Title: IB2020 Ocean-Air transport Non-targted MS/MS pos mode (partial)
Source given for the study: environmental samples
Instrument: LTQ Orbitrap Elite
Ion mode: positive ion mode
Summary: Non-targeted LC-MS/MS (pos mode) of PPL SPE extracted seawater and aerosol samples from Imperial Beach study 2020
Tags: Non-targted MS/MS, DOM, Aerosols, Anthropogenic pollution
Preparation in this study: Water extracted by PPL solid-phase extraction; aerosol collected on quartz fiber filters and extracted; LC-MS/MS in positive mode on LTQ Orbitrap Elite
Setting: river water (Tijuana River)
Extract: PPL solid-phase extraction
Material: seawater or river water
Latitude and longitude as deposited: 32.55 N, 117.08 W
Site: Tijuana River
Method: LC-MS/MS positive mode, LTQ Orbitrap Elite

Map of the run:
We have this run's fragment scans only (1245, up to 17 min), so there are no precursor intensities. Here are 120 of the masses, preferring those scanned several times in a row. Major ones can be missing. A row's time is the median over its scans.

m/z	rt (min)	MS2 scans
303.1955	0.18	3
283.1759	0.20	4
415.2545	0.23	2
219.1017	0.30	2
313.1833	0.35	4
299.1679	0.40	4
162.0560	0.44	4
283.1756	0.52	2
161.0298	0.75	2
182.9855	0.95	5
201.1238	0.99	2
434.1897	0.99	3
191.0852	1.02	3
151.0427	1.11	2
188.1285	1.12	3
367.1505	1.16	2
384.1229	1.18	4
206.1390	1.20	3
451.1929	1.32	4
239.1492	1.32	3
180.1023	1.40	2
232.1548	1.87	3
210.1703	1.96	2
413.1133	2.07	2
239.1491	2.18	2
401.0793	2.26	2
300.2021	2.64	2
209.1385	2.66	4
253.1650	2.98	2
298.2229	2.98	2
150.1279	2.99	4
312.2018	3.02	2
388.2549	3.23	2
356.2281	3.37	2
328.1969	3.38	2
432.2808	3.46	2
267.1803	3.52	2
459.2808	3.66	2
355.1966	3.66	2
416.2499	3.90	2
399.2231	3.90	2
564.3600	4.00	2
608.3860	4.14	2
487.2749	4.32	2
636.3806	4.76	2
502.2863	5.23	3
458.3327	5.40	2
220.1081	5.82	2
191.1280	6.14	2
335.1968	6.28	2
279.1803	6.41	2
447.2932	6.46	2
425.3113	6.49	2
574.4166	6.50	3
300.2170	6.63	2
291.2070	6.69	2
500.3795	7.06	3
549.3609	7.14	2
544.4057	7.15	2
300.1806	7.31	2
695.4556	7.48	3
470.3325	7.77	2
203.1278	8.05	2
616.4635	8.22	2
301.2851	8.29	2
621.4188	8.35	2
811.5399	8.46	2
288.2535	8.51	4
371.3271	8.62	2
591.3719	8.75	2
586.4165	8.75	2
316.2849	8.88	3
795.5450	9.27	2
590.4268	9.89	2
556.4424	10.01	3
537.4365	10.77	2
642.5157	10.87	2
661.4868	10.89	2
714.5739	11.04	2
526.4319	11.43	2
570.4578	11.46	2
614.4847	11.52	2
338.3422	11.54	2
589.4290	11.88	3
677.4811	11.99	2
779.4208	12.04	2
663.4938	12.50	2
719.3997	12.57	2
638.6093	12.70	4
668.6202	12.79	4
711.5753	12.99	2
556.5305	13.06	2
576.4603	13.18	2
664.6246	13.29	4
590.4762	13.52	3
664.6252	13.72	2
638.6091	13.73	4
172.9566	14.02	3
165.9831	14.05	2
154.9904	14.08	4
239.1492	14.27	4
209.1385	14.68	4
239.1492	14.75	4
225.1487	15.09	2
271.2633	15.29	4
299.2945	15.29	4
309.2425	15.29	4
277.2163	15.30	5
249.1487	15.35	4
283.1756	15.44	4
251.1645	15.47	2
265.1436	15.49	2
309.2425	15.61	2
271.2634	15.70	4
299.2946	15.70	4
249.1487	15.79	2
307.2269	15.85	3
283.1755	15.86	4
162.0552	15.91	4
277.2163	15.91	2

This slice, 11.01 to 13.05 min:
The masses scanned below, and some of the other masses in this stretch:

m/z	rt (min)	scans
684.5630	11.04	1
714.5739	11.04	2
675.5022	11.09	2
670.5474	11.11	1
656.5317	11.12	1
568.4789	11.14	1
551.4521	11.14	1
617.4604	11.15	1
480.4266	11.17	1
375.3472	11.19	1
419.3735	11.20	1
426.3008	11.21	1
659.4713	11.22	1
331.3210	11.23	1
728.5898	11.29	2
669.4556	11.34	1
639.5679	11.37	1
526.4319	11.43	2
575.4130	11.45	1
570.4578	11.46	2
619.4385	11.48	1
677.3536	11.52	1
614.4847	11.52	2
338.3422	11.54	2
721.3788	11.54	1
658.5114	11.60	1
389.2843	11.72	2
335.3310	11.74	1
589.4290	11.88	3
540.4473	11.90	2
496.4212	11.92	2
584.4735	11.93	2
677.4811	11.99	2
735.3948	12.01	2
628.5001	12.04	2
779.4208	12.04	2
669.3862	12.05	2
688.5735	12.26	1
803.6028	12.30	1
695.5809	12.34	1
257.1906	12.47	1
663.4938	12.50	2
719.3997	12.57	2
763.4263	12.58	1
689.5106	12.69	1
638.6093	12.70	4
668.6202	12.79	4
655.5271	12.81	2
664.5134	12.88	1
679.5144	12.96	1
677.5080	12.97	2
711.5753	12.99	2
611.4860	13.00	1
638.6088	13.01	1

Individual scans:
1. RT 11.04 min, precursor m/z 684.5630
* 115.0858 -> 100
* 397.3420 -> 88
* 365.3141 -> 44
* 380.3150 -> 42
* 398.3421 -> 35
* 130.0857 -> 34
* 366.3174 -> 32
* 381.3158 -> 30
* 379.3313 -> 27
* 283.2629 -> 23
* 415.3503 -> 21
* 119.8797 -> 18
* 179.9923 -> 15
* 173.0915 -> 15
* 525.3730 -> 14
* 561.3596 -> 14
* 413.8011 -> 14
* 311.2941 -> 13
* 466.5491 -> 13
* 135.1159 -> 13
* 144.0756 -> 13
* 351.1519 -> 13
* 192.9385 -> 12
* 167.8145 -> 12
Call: Ion formula C36H78NO10+; adduct and structure open. A better scan would help confirm this.

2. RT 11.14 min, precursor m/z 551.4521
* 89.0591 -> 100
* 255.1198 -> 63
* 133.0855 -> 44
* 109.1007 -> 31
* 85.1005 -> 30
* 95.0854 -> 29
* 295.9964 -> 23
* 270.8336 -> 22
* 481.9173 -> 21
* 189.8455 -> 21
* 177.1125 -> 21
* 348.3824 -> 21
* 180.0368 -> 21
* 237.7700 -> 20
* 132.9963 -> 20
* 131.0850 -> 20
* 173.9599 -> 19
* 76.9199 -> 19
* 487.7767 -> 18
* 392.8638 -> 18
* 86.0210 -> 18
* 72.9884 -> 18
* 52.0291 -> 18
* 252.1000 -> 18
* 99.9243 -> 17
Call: Best ion formula, uncertain: C30H63O8+.

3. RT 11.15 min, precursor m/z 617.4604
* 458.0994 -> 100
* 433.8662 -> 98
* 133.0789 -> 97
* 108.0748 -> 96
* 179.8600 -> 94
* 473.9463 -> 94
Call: Best ion formula, uncertain: C32H66NaO9+. This ion alone may not settle the call.

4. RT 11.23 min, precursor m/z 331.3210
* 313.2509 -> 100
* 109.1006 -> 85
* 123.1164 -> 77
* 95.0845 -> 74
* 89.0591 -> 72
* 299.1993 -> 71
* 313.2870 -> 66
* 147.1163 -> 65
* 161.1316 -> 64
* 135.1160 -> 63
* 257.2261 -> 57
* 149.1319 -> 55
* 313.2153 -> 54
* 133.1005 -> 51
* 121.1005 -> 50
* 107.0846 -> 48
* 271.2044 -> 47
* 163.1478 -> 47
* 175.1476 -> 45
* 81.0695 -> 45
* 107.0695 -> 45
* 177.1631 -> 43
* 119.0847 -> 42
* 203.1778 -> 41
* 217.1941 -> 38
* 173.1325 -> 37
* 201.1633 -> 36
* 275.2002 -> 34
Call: Best ion formula, uncertain: C20H43O3+. A better scan would help confirm this.

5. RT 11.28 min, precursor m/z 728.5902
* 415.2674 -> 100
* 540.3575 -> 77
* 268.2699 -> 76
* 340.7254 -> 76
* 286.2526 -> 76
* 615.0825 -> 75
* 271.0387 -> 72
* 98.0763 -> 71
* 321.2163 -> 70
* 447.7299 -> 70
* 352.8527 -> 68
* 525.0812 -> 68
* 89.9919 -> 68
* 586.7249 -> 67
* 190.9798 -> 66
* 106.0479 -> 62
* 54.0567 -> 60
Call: Ion formula C38H82NO11+; adduct and structure open. A better scan would help confirm this.

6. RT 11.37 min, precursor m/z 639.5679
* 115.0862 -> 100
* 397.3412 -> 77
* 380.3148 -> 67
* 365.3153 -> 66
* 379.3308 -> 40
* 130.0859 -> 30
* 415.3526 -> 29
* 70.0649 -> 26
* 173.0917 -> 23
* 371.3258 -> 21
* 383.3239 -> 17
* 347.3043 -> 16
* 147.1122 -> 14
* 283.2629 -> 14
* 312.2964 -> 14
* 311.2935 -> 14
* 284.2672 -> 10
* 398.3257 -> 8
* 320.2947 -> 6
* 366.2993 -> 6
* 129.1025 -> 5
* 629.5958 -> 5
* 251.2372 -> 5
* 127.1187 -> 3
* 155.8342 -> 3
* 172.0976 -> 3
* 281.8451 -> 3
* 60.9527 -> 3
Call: Tentatively 5-amino-2-(7-icosanoyloxytridecanoylamino)pentanoic acid, CCCCCCCCCCCCCCCCCCCC(=O)OC(CCCCCC)CCCCCC(=O)NC(CCCN)C(=O)O or a related isomer (C38H74N2O5, [M+H]+).
Peak assignments: 70.0649: C4H8N+; 115.0862: C5H11N2O+; 129.1025: C6H13N2O+; 130.0859: C6H12NO2+; 147.1122: C6H15N2O2+; 173.0917: C7H13N2O3+; 283.2629: C18H35O2+; 311.2935: C20H39O2+; 347.3043: C22H39N2O+; 365.3153: C22H41N2O2+; 366.2993: C22H40NO3+; 371.3258: C21H43N2O3+; 379.3308: C23H43N2O2+; 380.3148: C23H42NO3+; 397.3412: C23H45N2O3+; 398.3257: C23H44NO4+; 415.3526: C23H47N2O4+

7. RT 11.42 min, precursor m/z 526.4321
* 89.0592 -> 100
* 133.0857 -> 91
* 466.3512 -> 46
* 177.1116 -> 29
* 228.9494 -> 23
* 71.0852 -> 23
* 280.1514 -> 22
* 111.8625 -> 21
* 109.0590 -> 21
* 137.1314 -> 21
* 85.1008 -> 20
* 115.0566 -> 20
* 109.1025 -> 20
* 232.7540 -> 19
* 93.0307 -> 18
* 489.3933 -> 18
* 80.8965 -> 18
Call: Tentatively CCCCCCCCCCCCCOCCOCCOCCOCCOCCOCCOCCO or a related isomer (C27H56O8, [M+NH4]+).
Possible structures for C27H56O8 [M+NH4]+ (probability): CCCCCCCCCCCCCOCCOCCOCCOCCOCCOCCOCCO (0.35); CCCCCCCCOCCOCCOCCOCCOCCOCCOCCOCCCCC (0.07); other (0.58)
Peak assignments: 71.0852: C5H11+; 85.1008: C6H13+; 137.1314: C10H17+

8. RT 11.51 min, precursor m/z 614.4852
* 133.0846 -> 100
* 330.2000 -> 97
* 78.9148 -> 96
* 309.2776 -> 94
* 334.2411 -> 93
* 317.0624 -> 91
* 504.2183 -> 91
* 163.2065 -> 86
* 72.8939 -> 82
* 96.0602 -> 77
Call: Best ion formula, uncertain: C31H68NO10+. A better scan would help confirm this.

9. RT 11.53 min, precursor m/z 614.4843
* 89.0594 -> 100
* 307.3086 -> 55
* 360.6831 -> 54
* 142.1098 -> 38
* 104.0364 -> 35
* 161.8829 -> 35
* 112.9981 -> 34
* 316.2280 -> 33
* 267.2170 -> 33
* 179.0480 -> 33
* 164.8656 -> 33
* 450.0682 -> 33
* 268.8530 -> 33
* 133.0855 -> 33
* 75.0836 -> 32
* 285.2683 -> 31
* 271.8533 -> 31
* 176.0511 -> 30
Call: Tentatively CCCCCCCCCCCCCOCCOCCOCCOCCOCCOCCOCCOCCOCCO or a related isomer (C31H64O10, [M+NH4]+).

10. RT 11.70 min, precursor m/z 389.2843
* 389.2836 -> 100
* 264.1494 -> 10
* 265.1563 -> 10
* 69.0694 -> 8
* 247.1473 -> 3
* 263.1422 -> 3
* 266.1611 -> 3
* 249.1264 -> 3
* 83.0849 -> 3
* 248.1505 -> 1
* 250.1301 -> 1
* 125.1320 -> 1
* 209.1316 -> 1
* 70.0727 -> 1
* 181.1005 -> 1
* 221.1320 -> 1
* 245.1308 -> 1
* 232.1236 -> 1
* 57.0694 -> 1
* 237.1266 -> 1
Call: By mass alone: 125.1320 C9H17+, 83.0849 C6H11+, 69.0694 C5H9+, 57.0694 C4H9+.

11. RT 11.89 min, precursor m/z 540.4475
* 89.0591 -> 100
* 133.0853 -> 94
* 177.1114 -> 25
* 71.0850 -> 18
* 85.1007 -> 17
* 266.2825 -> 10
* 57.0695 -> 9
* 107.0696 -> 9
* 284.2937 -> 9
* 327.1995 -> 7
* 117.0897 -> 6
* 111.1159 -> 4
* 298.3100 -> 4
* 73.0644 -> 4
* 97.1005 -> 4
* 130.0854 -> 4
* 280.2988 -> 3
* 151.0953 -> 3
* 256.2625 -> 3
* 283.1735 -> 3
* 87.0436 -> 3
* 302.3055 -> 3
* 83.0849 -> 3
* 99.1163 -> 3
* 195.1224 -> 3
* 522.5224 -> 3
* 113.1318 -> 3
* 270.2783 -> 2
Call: Tentatively CCCCCCCCCCCCCCOCCOCCOCCOCCOCCOCCOCCO or a related isomer (C28H58O8, [M+NH4]+). Likely class: Organooxygen compounds.
Possible structures for C28H58O8 [M+NH4]+ (probability): CCCCCCCCCCCCCCOCCOCCOCCOCCOCCOCCOCCO (0.33); other (0.67)
Peak assignments: 57.0695: C4H9+; 71.0850: C5H11+; 73.0644: C4H9O+; 85.1007: C6H13+; 107.0696: C4H11O3+; 111.1159: C8H15+; 117.0897: C6H13O2+; 266.2825: C18H36N+; 284.2937: C18H38NO+; 327.1995: C14H31O8+

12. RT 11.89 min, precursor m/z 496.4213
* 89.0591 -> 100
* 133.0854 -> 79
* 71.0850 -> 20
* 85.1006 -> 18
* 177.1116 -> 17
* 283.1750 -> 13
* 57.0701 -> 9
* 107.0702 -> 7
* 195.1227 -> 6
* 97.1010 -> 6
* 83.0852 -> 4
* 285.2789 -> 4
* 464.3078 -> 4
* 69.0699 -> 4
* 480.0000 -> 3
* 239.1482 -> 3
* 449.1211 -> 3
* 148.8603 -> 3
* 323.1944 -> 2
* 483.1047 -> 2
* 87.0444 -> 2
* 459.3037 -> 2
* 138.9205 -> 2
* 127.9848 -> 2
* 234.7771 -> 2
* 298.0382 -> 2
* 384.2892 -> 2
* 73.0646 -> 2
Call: Tentatively 3,6,9,12,15,18-Hexaoxadotriacontan-1-ol, CCCCCCCCCCCCCCOCCOCCOCCOCCOCCOCCO or a related isomer (C26H54O7, [M+NH4]+). Likely class: Organooxygen compounds.
Possible structures for C26H54O7 [M+NH4]+ (probability): 3,6,9,12,15,18-Hexaoxadotriacontan-1-ol, CCCCCCCCCCCCCCOCCOCCOCCOCCOCCOCCO (0.37); other (0.63)
Peak assignments: 57.0701: C4H9+; 71.0850: C5H11+; 85.1006: C6H13+; 97.1010: C7H13+; 107.0702: C4H11O3+; 195.1227: C8H19O5+; 283.1750: C12H27O7+

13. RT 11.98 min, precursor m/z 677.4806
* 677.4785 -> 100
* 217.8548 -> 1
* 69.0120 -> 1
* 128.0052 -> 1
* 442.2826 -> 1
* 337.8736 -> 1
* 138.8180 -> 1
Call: Best ion formula, uncertain: C34H70NaO11+. This ion alone may not settle the call.

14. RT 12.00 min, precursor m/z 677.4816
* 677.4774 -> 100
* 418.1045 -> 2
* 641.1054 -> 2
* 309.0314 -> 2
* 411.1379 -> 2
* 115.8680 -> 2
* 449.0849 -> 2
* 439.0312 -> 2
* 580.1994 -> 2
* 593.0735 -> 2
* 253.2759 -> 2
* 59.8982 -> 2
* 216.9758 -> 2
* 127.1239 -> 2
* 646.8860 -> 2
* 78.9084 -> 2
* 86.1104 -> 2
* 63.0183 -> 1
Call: Best ion formula, uncertain: C34H70NaO11+. This ion alone may not settle the call.

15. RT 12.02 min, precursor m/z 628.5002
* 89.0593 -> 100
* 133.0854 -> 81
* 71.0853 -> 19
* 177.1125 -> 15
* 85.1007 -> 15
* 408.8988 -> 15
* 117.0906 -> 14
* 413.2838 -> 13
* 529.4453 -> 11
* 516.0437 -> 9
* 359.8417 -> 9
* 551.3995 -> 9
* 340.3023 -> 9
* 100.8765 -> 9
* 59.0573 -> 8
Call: Tentatively CCCCCCCCCCCCCCOCCOCCOCCOCCOCCOCCOCCOCCOCCO or a related isomer (C32H66O10, [M+NH4]+). Likely class: Organooxygen compounds.
Peak assignments: 71.0853: C5H11+; 85.1007: C6H13+; 89.0593: C4H9O2+; 117.0906: C6H13O2+; 133.0854: C6H13O3+; 529.4453: C31H61O6+

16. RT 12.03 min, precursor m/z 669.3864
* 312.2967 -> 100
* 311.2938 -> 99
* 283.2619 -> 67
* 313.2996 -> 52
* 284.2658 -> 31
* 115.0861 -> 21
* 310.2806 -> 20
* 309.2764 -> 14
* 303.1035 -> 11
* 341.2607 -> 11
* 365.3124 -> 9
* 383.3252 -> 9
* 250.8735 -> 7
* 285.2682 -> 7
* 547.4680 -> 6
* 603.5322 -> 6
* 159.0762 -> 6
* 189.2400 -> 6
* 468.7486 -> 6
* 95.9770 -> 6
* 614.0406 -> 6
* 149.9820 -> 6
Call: By mass alone: 159.0762 C6H11N2O3+, 115.0861 C5H11N2O+.

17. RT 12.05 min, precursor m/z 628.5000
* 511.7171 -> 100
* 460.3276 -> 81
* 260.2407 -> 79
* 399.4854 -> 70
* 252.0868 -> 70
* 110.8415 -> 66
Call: Ion formula C32H70NO10+; adduct and structure open. A better scan would help confirm this.

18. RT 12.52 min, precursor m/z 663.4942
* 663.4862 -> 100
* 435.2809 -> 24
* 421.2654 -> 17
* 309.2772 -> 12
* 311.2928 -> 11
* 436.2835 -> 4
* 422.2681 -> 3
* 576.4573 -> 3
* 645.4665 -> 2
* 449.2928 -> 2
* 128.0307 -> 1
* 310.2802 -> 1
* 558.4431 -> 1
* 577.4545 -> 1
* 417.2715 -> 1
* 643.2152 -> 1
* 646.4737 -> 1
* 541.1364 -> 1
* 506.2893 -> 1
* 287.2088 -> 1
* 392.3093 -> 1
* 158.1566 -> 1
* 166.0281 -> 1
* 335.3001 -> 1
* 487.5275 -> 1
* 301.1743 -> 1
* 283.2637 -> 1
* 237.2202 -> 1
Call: C36H68N2NaO7+; most likely C36H68N2O7 as [M+Na]+. No structure assigned. A better scan would help confirm this.
Possible structures for C36H68N2O7 [M+Na]+ (probability): CC(C)CCCCCCCCCCCC(=O)OC(CCCCCCCCCCC(C)C)CC(=O)NCC(=O)NC(CO)C(=O)O (0.27); Topostin D (D640), CCCCCCCCCCCCCC(CC(=O)NCC(=O)NC(CO)C(=O)O)OC(=O)CCCCCCCCCCCC(C)C (0.09); NAGlySer 15:0/16:0, CCCCCCCCCCCCCCC(=O)OC(CCCCCCCC)CCCCCCC(=O)NCC(=O)NC(CO)C(=O)O (0.03); other (0.61)
Peak assignments: 128.0307: C3H7NNaO3+; 309.2772: C20H37O2+; 311.2928: C20H39O2+; 421.2654: C21H38N2NaO5+; 435.2809: C22H40N2NaO5+; 576.4573: C33H63NNaO5+ loss of C3H5NO2; 663.4862: C36H68N2NaO7+ precursor

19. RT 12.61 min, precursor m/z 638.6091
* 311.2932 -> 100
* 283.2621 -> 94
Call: Best ion formula, uncertain: C40H80NO4+.
Peak assignments: 283.2621: C18H35O2+; 311.2932: C20H39O2+

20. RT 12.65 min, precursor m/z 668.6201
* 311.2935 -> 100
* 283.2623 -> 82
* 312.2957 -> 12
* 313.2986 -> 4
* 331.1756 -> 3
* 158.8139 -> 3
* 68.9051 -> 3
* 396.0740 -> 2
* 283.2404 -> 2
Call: Best ion formula, uncertain: C41H82NO5+. A better scan would help confirm this.
Peak assignments: 283.2623: C18H35O2+; 311.2935: C20H39O2+

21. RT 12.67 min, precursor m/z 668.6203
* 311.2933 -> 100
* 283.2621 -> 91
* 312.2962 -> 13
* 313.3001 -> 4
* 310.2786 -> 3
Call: Best ion formula, uncertain: C41H82NO5+. A better scan would help confirm this.
Peak assignments: 283.2621: C18H35O2+; 311.2933: C20H39O2+

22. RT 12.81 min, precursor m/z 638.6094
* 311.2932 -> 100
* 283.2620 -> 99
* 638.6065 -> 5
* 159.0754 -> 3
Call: Best ion formula, uncertain: C40H80NO4+. A better scan would help confirm this.
Peak assignments: 283.2620: C18H35O2+; 311.2932: C20H39O2+; 638.6065: C40H80NO4+ precursor

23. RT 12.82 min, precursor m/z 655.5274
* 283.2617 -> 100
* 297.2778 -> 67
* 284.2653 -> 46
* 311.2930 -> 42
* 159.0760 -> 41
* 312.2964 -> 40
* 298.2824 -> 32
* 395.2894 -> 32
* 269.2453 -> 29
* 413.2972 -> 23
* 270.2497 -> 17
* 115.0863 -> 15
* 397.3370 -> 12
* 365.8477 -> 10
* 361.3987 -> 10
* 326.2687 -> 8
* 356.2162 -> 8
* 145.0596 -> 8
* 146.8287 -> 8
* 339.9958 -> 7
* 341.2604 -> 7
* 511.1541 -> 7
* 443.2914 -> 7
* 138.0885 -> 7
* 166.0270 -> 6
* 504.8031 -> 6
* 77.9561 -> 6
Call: Tentatively CC(C)CCCCCCCCCCCC(=O)OC(CCCCCCCCCCCC(C)C)CC(=O)NCC(=O)NC(CO)C(=O)O or a related isomer (C37H70N2O7, [M+H]+). Likely class: Carboxylic acids and derivatives. A better scan would help confirm this.
Possible structures for C37H70N2O7 [M+H]+ (probability): CC(C)CCCCCCCCCCCC(=O)OC(CCCCCCCCCCCC(C)C)CC(=O)NCC(=O)NC(CO)C(=O)O (0.26); NAGlySer 15:0/17:0, CCCCCCCCCCCCCCC(=O)OC(CCCCCCCC)CCCCCCCC(=O)NCC(=O)NC(CO)C(=O)O (0.06); other (0.68)
Peak assignments: 115.0863: C5H11N2O+; 145.0596: C5H9N2O3+; 159.0760: C6H11N2O3+; 283.2617: C18H35O2+; 297.2778: C19H37O2+; 311.2930: C20H39O2+; 326.2687: C19H36NO3+; 395.2894: C22H39N2O4+

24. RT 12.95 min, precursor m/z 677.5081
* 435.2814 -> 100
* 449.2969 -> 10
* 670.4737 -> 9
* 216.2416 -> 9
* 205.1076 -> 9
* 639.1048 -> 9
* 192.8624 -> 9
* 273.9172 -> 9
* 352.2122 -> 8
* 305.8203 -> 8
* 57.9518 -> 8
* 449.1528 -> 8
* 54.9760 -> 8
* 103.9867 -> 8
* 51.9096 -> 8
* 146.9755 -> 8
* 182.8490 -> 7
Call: C37H70N2NaO7+; most likely C37H70N2O7 as [M+Na]+. No structure assigned. Likely class: Carboxylic acids and derivatives. A better scan would help confirm this.
Possible structures for C37H70N2O7 [M+Na]+ (probability): CC(C)CCCCCCCCCCCC(=O)OC(CCCCCCCCCCCC(C)C)CC(=O)NCC(=O)NC(CO)C(=O)O (0.43); NAGlySer 15:0/17:0, CCCCCCCCCCCCCCC(=O)OC(CCCCCCCC)CCCCCCCC(=O)NCC(=O)NC(CO)C(=O)O (0.06); CCCC(C)CCCCCCCCCC(CC(=O)NCC(=O)NC(CO)C(=O)O)OC(=O)CCCCCCCCCCCC(C)C (0.04); other (0.47)
Peak assignments: 435.2814: C22H40N2NaO5+; 449.2969: C23H42N2NaO5+

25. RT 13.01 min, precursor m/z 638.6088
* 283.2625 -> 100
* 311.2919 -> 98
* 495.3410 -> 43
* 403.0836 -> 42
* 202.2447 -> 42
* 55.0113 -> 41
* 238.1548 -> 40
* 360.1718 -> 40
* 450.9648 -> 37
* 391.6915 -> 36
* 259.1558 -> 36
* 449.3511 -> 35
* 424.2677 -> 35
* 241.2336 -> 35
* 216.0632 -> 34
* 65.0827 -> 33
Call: Best ion formula, uncertain: C40H80NO4+.

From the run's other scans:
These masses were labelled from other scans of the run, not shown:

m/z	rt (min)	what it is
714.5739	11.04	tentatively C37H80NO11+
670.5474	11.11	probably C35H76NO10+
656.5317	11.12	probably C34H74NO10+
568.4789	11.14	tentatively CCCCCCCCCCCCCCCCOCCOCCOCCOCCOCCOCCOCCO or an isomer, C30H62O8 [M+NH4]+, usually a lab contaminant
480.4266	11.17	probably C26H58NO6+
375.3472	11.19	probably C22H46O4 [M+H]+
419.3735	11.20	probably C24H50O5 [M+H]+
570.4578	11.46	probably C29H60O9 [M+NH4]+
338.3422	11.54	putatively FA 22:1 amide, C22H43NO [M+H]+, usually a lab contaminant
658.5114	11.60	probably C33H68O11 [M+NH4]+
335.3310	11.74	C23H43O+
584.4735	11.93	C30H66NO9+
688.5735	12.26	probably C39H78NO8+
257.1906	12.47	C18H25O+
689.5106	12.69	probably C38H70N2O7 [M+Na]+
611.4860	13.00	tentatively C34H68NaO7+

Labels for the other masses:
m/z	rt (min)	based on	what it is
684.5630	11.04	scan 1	probably C36H78NO10+
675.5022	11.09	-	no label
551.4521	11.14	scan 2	tentatively C30H63O8+
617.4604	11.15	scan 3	tentatively C32H66NaO9+
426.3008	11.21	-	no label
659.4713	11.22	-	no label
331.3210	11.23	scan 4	tentatively C20H43O3+
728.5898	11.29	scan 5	probably C38H82NO11+
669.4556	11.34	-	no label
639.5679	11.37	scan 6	tentatively 5-amino-2-(7-icosanoyloxytridecanoylamino)pentanoic acid or an isomer, C38H74N2O5 [M+H]+
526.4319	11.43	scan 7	tentatively CCCCCCCCCCCCCOCCOCCOCCOCCOCCOCCOCCO or an isomer, C27H56O8 [M+NH4]+, usually a lab contaminant
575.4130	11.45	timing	probably [M+Na]+ of the molecule that gives 570.4578 (C29H60O9)
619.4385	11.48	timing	probably [M+Na]+ of the molecule that gives 614.4847 (tentatively CCCCCCCCCCCCCOCCOCCOCCOCCOCCOCCOCCOCCOCCO or an isomer), usually a lab contaminant
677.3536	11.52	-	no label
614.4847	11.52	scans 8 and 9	tentatively CCCCCCCCCCCCCOCCOCCOCCOCCOCCOCCOCCOCCOCCO or an isomer, C31H64O10 [M+NH4]+, usually a lab contaminant
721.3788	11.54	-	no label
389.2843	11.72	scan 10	no label
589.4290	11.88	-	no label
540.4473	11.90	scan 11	tentatively CCCCCCCCCCCCCCOCCOCCOCCOCCOCCOCCOCCO or an isomer, C28H58O8 [M+NH4]+, usually a lab contaminant
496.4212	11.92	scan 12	tentatively 3,6,9,12,15,18-Hexaoxadotriacontan-1-ol or an isomer, C26H54O7 [M+NH4]+, usually a lab contaminant
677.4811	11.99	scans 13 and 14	tentatively C34H70NaO11+
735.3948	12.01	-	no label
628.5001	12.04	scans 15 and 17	tentatively CCCCCCCCCCCCCCOCCOCCOCCOCCOCCOCCOCCOCCOCCO or an isomer, C32H66O10 [M+NH4]+, usually a lab contaminant
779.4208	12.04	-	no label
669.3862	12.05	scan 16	no label
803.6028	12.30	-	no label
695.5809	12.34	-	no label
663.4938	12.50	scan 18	probably C36H68N2O7 [M+Na]+
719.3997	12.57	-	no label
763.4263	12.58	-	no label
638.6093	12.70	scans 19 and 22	tentatively C40H80NO4+
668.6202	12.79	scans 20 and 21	tentatively C41H82NO5+
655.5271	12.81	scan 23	tentatively CC(C)CCCCCCCCCCCC(=O)OC(CCCCCCCCCCCC(C)C)CC(=O)NCC(=O)NC(CO)C(=O)O or an isomer, C37H70N2O7 [M+H]+
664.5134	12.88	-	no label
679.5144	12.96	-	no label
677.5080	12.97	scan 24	probably C37H70N2O7 [M+Na]+
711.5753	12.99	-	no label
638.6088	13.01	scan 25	tentatively C40H80NO4+

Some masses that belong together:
- At 11.46 min, 2 masses probably come from one molecule, C29H60O9: 570.4578 [M+NH4]+ and 575.4130 [M+Na]+.
- At 11.52 min, 2 masses probably come from one molecule, tentatively CCCCCCCCCCCCCOCCOCCOCCOCCOCCOCCOCCOCCOCCO or an isomer (C31H64O10), usually a lab contaminant: 614.4847 [M+NH4]+ and 619.4385 [M+Na]+.